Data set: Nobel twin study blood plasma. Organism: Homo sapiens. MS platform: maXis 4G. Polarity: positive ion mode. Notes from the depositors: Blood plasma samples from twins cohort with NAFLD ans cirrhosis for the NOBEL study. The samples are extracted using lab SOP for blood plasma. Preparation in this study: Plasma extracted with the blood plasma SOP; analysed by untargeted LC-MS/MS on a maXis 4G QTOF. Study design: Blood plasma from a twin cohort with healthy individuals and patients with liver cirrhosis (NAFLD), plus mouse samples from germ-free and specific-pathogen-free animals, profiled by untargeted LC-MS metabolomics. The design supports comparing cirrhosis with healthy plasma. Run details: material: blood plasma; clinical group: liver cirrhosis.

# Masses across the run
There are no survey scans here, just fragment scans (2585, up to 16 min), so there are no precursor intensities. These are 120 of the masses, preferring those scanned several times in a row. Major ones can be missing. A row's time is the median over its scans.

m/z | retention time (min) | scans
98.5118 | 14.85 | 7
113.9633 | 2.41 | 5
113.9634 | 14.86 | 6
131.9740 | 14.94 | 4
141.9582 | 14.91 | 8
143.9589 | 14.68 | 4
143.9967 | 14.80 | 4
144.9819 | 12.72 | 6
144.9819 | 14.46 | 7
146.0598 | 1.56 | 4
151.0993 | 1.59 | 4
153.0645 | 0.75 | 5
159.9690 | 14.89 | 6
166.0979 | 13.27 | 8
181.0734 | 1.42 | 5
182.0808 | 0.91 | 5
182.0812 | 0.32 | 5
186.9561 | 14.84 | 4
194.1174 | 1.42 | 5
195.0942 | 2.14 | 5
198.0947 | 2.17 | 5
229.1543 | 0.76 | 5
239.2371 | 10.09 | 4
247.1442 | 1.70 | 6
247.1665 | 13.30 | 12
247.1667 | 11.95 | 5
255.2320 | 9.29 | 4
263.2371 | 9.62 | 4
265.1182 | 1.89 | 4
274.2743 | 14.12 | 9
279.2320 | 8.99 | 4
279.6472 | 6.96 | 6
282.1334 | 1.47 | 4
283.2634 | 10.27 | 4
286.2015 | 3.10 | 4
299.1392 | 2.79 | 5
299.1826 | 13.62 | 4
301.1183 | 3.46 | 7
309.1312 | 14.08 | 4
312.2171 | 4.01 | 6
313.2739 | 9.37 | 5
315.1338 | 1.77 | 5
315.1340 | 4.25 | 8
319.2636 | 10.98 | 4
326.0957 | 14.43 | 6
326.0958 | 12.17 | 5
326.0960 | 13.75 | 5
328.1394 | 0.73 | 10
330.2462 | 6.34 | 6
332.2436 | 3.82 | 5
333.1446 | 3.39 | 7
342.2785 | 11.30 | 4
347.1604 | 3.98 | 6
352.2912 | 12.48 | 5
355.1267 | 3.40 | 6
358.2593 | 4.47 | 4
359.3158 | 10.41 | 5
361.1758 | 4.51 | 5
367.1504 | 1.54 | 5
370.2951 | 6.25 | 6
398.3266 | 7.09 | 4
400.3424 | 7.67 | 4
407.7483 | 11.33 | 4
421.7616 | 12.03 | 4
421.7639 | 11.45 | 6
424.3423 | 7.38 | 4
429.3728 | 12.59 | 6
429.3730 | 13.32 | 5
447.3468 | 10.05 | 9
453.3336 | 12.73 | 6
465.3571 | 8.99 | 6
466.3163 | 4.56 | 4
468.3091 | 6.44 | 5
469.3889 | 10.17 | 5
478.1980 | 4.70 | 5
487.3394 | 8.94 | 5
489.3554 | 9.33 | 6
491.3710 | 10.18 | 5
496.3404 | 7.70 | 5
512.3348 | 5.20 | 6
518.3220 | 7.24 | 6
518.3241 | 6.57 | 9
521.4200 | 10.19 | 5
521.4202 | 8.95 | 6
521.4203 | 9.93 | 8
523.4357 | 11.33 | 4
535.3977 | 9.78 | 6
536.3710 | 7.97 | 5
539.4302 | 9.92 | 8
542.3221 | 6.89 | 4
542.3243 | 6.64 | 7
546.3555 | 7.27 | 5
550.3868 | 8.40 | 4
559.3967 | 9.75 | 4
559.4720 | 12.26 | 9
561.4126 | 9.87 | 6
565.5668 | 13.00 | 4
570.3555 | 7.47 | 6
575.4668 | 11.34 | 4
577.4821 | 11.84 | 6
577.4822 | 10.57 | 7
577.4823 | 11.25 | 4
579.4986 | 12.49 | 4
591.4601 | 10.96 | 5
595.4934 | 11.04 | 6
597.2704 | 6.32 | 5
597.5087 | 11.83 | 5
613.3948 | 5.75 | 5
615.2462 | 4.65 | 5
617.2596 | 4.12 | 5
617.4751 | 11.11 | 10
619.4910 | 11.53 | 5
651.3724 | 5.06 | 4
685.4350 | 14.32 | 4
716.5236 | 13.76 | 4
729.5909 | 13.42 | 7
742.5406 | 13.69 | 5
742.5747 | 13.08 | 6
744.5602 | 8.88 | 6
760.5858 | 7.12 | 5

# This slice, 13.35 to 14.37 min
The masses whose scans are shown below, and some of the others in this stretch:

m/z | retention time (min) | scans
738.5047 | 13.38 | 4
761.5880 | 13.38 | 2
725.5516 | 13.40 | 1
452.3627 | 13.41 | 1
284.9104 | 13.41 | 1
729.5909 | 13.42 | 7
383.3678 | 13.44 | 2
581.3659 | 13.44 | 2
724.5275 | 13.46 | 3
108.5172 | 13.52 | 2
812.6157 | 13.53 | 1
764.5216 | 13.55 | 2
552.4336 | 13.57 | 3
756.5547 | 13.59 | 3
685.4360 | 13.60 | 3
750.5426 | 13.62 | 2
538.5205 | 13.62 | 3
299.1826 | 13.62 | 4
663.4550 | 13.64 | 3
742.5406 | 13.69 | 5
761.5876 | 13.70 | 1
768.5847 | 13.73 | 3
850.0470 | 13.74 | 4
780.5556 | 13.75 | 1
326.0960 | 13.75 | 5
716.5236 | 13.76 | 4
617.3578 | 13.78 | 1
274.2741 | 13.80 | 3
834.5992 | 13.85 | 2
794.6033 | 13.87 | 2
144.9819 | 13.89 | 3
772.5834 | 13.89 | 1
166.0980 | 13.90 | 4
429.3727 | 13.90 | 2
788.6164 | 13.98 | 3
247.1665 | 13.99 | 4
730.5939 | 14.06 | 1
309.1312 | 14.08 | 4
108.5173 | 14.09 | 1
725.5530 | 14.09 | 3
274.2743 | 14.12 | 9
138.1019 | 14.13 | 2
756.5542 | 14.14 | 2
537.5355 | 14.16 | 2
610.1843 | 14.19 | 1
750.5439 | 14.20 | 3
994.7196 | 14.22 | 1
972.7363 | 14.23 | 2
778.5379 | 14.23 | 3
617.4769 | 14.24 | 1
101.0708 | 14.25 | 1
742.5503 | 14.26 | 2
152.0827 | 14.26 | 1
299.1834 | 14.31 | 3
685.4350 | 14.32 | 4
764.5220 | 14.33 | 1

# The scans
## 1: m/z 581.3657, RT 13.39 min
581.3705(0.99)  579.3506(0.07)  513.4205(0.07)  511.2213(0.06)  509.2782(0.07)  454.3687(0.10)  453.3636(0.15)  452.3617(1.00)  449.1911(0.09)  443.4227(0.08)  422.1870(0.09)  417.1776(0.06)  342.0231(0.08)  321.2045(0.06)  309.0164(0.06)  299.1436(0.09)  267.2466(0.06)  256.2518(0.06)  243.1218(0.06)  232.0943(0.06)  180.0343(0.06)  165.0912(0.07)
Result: Low-mass fragments fit 165.0912 C10H13O2+.

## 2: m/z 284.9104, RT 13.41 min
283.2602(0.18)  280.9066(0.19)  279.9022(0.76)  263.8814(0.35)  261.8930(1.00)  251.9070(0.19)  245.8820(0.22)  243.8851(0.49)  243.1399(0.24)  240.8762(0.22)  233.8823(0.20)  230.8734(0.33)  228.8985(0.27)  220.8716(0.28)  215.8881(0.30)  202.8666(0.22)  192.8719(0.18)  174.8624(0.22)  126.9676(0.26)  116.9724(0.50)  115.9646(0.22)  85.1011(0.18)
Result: Likely inorganic or metal-containing ion.

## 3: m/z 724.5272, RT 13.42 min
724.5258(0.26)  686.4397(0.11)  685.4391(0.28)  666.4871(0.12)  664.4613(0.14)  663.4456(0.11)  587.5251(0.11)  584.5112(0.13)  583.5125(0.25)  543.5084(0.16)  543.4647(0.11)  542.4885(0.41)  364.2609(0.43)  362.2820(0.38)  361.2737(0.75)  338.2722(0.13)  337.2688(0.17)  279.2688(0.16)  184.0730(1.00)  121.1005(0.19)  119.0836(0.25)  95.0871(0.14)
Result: Best ion formula, uncertain: C41H75NO7P+. Likely class: Glycerophospholipids.
Assigned peaks: m/z 121.1005 C9H13+; m/z 184.0730 C5H15NO4P+; m/z 279.2688 C19H35O+; m/z 361.2737 C23H37O3+; m/z 362.2820 C19H41NO3P+; m/z 364.2609 C18H39NO4P+; m/z 543.4647 C35H61NO3+•; m/z 724.5258 precursor

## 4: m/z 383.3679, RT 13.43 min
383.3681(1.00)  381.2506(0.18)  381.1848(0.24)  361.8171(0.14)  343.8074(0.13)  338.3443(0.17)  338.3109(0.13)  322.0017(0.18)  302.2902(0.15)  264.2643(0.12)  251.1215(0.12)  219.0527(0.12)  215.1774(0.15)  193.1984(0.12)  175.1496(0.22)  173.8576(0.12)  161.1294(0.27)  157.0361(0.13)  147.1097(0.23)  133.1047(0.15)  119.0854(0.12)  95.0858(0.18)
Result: Low-mass fragments fit 119.0854 C9H11+, 95.0858 C7H11+.

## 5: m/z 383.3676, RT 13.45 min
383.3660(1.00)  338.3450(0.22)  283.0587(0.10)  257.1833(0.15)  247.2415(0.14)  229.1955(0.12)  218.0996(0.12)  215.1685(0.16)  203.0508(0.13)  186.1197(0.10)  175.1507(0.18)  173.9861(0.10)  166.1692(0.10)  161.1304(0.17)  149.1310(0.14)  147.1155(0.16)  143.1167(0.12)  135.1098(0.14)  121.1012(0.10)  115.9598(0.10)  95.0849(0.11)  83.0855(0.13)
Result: Neutral losses: CH3NO to 338.3450. Low-mass fragments fit 121.1012 C9H13+, 95.0849 C7H11+, 83.0855 C6H11+.

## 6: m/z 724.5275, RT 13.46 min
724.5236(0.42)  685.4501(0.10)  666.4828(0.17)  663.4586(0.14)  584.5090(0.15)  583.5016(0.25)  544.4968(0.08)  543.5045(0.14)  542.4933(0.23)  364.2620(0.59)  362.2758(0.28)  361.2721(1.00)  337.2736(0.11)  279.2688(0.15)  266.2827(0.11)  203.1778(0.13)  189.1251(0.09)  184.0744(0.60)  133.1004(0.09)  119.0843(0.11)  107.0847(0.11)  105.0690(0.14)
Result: Ion formula C41H75NO7P+; adduct and structure open.

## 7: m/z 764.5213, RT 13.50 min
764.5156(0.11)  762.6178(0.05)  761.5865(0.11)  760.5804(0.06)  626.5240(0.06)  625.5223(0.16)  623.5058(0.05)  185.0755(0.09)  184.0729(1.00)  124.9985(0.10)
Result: Best ion formula, uncertain: C43H75NO8P+. Likely class: Glycerophospholipids.
Assigned peaks: m/z 184.0729 C5H15NO4P+; m/z 764.5156 precursor

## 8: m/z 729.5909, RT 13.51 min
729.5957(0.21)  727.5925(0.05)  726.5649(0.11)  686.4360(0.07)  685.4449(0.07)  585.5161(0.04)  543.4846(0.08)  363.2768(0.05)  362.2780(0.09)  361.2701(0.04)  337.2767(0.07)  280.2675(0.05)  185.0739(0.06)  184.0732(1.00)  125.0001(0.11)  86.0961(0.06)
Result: Likely the lipid SM 36:2;O2 (C41H81N2O6P, [M+H]+).
Assigned peaks: m/z 86.0961 C5H12N+; m/z 125.0001 C2H6O4P+; m/z 184.0732 C5H15NO4P+; m/z 363.2768 C18H40N2O3P+

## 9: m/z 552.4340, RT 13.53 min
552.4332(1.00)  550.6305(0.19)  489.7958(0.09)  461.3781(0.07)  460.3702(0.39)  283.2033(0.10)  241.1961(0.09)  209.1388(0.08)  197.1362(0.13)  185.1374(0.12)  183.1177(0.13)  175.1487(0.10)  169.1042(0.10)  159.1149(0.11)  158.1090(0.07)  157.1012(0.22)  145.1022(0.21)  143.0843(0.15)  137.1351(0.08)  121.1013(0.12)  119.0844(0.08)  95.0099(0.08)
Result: Low-mass fragments fit 157.1012 C12H13+, 121.1013 C9H13+.

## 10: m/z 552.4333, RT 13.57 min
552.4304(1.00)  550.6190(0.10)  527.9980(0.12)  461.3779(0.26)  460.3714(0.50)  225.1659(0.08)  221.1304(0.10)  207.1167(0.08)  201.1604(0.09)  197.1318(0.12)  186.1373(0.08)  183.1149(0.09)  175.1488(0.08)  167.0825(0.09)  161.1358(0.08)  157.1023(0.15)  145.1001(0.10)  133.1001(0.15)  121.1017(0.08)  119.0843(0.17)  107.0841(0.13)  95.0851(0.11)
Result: Low-mass fragments fit 95.0851 C7H11+.

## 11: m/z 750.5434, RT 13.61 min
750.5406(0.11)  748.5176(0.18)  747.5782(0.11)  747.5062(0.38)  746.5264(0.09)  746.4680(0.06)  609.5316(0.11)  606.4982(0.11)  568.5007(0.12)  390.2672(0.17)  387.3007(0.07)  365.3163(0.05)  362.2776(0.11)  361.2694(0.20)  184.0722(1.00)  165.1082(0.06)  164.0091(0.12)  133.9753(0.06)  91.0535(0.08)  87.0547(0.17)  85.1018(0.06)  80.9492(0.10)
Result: Best ion formula, uncertain: C43H77NO7P+.

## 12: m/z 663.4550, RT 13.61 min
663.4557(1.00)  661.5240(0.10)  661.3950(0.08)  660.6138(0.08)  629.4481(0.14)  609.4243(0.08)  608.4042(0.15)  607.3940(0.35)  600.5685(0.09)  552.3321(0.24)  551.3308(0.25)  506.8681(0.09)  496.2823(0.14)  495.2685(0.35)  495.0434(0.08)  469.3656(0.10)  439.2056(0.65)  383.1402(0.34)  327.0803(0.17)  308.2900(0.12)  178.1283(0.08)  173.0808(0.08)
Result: Best ion formula, uncertain: C42H64O4P+.

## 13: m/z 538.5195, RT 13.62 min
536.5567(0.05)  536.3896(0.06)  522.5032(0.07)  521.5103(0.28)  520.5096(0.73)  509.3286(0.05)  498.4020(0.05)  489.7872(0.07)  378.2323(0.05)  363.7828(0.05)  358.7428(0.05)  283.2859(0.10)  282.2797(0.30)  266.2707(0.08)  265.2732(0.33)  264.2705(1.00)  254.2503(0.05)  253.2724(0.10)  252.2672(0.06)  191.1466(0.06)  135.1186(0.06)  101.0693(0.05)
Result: Ion formula C34H68NO3+; adduct and structure open. This scan alone may not settle the call.

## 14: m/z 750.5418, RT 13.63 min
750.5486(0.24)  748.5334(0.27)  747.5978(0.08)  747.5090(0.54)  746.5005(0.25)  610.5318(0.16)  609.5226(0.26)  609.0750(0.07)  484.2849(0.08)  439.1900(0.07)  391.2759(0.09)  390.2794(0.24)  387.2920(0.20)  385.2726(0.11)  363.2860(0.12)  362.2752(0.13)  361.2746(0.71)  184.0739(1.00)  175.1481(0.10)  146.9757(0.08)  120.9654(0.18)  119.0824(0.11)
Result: Best ion formula, uncertain: C43H77NO7P+. Likely class: Glycerophospholipids.
Assigned peaks: m/z 175.1481 C13H19+; m/z 184.0739 C5H15NO4P+; m/z 385.2726 C25H37O3+; m/z 387.2920 C28H37N+•; m/z 390.2794 C27H36NO+; m/z 609.5226 C41H69O3+; m/z 610.5318 C37H73NO3P+; m/z 750.5486 precursor

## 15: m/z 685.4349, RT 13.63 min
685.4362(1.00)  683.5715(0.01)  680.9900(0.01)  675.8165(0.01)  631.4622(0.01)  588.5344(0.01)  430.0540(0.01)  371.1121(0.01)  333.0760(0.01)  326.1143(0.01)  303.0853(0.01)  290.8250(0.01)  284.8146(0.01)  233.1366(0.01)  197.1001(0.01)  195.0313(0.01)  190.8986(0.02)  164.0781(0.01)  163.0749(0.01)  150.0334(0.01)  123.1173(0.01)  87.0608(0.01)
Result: Best ion formula, uncertain: C42H63NaO4P+. This ion alone may not settle the call.

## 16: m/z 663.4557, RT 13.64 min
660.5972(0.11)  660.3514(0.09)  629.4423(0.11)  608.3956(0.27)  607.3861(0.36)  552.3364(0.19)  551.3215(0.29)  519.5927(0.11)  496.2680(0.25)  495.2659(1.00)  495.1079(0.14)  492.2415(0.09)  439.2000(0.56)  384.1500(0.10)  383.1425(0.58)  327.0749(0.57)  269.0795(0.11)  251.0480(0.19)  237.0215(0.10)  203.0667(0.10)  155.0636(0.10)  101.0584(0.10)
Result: Ion formula C42H64O4P+; adduct and structure open. This scan alone may not settle the call.

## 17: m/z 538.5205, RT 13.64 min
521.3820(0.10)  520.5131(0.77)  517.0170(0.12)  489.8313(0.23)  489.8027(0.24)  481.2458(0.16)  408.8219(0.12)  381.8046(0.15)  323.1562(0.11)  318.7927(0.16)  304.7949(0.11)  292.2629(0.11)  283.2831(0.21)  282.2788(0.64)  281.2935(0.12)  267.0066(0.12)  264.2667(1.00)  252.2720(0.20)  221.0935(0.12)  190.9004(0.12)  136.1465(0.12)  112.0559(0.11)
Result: Ion formula C34H68NO3+; adduct and structure open.

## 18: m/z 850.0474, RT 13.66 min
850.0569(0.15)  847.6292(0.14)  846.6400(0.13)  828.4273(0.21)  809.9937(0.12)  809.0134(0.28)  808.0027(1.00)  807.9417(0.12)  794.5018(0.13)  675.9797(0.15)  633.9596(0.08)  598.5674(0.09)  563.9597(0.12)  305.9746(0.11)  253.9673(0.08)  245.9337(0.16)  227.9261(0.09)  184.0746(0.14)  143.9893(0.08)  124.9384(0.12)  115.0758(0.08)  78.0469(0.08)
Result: Not annotated.

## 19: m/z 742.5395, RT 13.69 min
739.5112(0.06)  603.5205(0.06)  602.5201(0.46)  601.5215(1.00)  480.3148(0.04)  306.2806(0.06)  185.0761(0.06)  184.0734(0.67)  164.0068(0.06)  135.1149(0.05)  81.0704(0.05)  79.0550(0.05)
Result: Ion formula C41H77NO8P+; adduct and structure open.

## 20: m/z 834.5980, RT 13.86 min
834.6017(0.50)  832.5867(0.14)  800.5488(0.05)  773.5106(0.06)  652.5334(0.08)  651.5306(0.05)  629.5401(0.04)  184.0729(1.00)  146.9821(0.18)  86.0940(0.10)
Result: Likely the lipid PC 40:6 (C48H84NO8P, [M+H]+). This scan alone may not settle the call.
Assigned peaks: m/z 184.0729 C5H15NO4P+; m/z 651.5306 C36H76O7P+; m/z 834.6017 precursor

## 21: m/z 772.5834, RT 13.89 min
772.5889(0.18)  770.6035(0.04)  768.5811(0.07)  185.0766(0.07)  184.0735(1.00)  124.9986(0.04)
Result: Best ion formula, uncertain: C43H83NO8P+. This scan alone may not settle the call.
Assigned peaks: m/z 184.0735 C5H15NO4P+; m/z 772.5889 precursor

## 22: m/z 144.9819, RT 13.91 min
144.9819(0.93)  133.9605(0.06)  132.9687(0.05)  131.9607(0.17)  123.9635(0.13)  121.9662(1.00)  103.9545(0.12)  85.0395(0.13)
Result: Likely inorganic or metal-containing ion.

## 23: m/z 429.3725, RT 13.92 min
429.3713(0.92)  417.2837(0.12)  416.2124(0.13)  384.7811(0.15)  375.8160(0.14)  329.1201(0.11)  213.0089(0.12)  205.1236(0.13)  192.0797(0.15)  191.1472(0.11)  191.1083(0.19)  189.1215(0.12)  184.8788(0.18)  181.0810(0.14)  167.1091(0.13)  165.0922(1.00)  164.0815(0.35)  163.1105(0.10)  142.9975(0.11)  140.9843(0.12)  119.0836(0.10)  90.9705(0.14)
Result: Best ion formula, uncertain: C29H49O2+.

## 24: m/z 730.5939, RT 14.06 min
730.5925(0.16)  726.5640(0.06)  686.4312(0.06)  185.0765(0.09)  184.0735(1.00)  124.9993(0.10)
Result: Likely the lipid SM 36:2;O2 (C41H81N2O6P, [M+H]+). The selected precursor is its M+1 isotope peak.

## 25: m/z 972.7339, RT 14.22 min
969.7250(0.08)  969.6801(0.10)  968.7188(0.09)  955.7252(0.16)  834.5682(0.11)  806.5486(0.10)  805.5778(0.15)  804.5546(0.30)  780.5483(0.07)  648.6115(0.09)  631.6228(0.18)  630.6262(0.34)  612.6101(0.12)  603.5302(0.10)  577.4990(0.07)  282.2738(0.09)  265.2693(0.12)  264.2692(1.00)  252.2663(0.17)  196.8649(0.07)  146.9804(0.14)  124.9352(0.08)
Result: Likely the lipid Hex2Cer 42:2;O2 (C54H101NO13, [M+H]+).

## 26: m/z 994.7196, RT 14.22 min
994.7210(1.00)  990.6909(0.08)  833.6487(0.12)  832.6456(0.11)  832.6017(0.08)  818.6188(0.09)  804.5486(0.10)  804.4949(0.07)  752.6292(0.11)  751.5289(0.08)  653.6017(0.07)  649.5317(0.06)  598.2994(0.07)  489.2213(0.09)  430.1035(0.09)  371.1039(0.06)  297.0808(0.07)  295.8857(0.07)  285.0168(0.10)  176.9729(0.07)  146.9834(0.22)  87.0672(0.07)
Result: Comes out with scan 25, and the two masses fit one molecule, C54H101NO13, as [M+H]+ there and [M+Na]+ here. That would make the ion C54H101NNaO13+.

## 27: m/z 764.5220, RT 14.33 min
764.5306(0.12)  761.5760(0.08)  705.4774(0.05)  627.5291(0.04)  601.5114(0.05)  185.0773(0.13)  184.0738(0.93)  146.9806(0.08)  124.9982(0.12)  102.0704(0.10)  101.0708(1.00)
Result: Ion formula C43H75NO8P+; adduct and structure open.

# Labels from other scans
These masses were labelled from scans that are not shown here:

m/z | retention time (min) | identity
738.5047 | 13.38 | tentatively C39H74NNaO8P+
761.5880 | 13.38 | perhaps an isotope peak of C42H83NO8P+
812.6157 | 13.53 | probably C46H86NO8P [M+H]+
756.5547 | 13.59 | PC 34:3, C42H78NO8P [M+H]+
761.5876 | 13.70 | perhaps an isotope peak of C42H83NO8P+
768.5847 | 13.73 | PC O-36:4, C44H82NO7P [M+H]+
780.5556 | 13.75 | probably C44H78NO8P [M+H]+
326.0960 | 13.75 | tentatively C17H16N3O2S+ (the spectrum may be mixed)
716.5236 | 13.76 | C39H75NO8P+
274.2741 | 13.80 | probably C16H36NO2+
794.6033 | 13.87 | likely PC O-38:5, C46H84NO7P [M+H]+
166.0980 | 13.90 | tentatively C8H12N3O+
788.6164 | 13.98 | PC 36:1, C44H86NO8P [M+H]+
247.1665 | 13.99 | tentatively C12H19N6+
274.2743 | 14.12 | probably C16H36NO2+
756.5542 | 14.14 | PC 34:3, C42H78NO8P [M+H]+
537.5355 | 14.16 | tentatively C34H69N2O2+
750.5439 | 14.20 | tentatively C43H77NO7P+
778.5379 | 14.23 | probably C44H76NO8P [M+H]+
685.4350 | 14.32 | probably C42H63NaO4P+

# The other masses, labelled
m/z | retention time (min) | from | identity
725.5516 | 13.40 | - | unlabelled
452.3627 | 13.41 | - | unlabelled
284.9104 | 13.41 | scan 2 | probably an inorganic or metal-containing ion
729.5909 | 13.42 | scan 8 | likely SM 36:2;O2, C41H81N2O6P [M+H]+
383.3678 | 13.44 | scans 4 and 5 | unlabelled
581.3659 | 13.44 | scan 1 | unlabelled
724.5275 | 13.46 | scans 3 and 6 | tentatively C41H75NO7P+
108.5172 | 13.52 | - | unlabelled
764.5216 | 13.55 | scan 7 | tentatively C43H75NO8P+
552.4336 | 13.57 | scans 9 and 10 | unlabelled
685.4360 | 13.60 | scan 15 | tentatively C42H63NaO4P+
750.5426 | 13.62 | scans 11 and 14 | tentatively C43H77NO7P+
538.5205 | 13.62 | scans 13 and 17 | probably C34H68NO3+
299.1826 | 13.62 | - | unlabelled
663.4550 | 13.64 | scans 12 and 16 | tentatively C42H64O4P+
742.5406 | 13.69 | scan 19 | probably C41H77NO8P+
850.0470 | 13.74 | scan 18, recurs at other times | unlabelled (perhaps background, or a peak's tail)
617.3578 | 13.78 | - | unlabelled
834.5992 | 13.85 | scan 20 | likely PC 40:6, C48H84NO8P [M+H]+
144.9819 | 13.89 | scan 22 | probably an inorganic or metal-containing ion
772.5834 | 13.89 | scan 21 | tentatively C43H83NO8P+
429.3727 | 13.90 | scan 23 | tentatively C29H49O2+
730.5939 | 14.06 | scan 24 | perhaps an isotope peak of C41H82N2O6P+
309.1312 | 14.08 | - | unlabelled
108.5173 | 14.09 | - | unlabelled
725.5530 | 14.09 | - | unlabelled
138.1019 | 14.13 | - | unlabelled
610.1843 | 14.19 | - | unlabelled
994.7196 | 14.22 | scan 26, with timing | probably [M+Na]+ of the molecule that gives 972.7363 (likely Hex2Cer 42:2;O2)
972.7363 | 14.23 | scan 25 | likely Hex2Cer 42:2;O2, C54H101NO13 [M+H]+
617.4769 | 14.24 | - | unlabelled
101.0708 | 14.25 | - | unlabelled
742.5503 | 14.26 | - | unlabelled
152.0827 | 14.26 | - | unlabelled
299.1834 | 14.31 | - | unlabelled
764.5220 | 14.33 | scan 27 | probably C43H75NO8P+

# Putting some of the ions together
- At 14.23 min, 2 masses probably come from one molecule, likely Hex2Cer 42:2;O2 (C54H101NO13): 972.7363 [M+H]+ and 994.7196 [M+Na]+.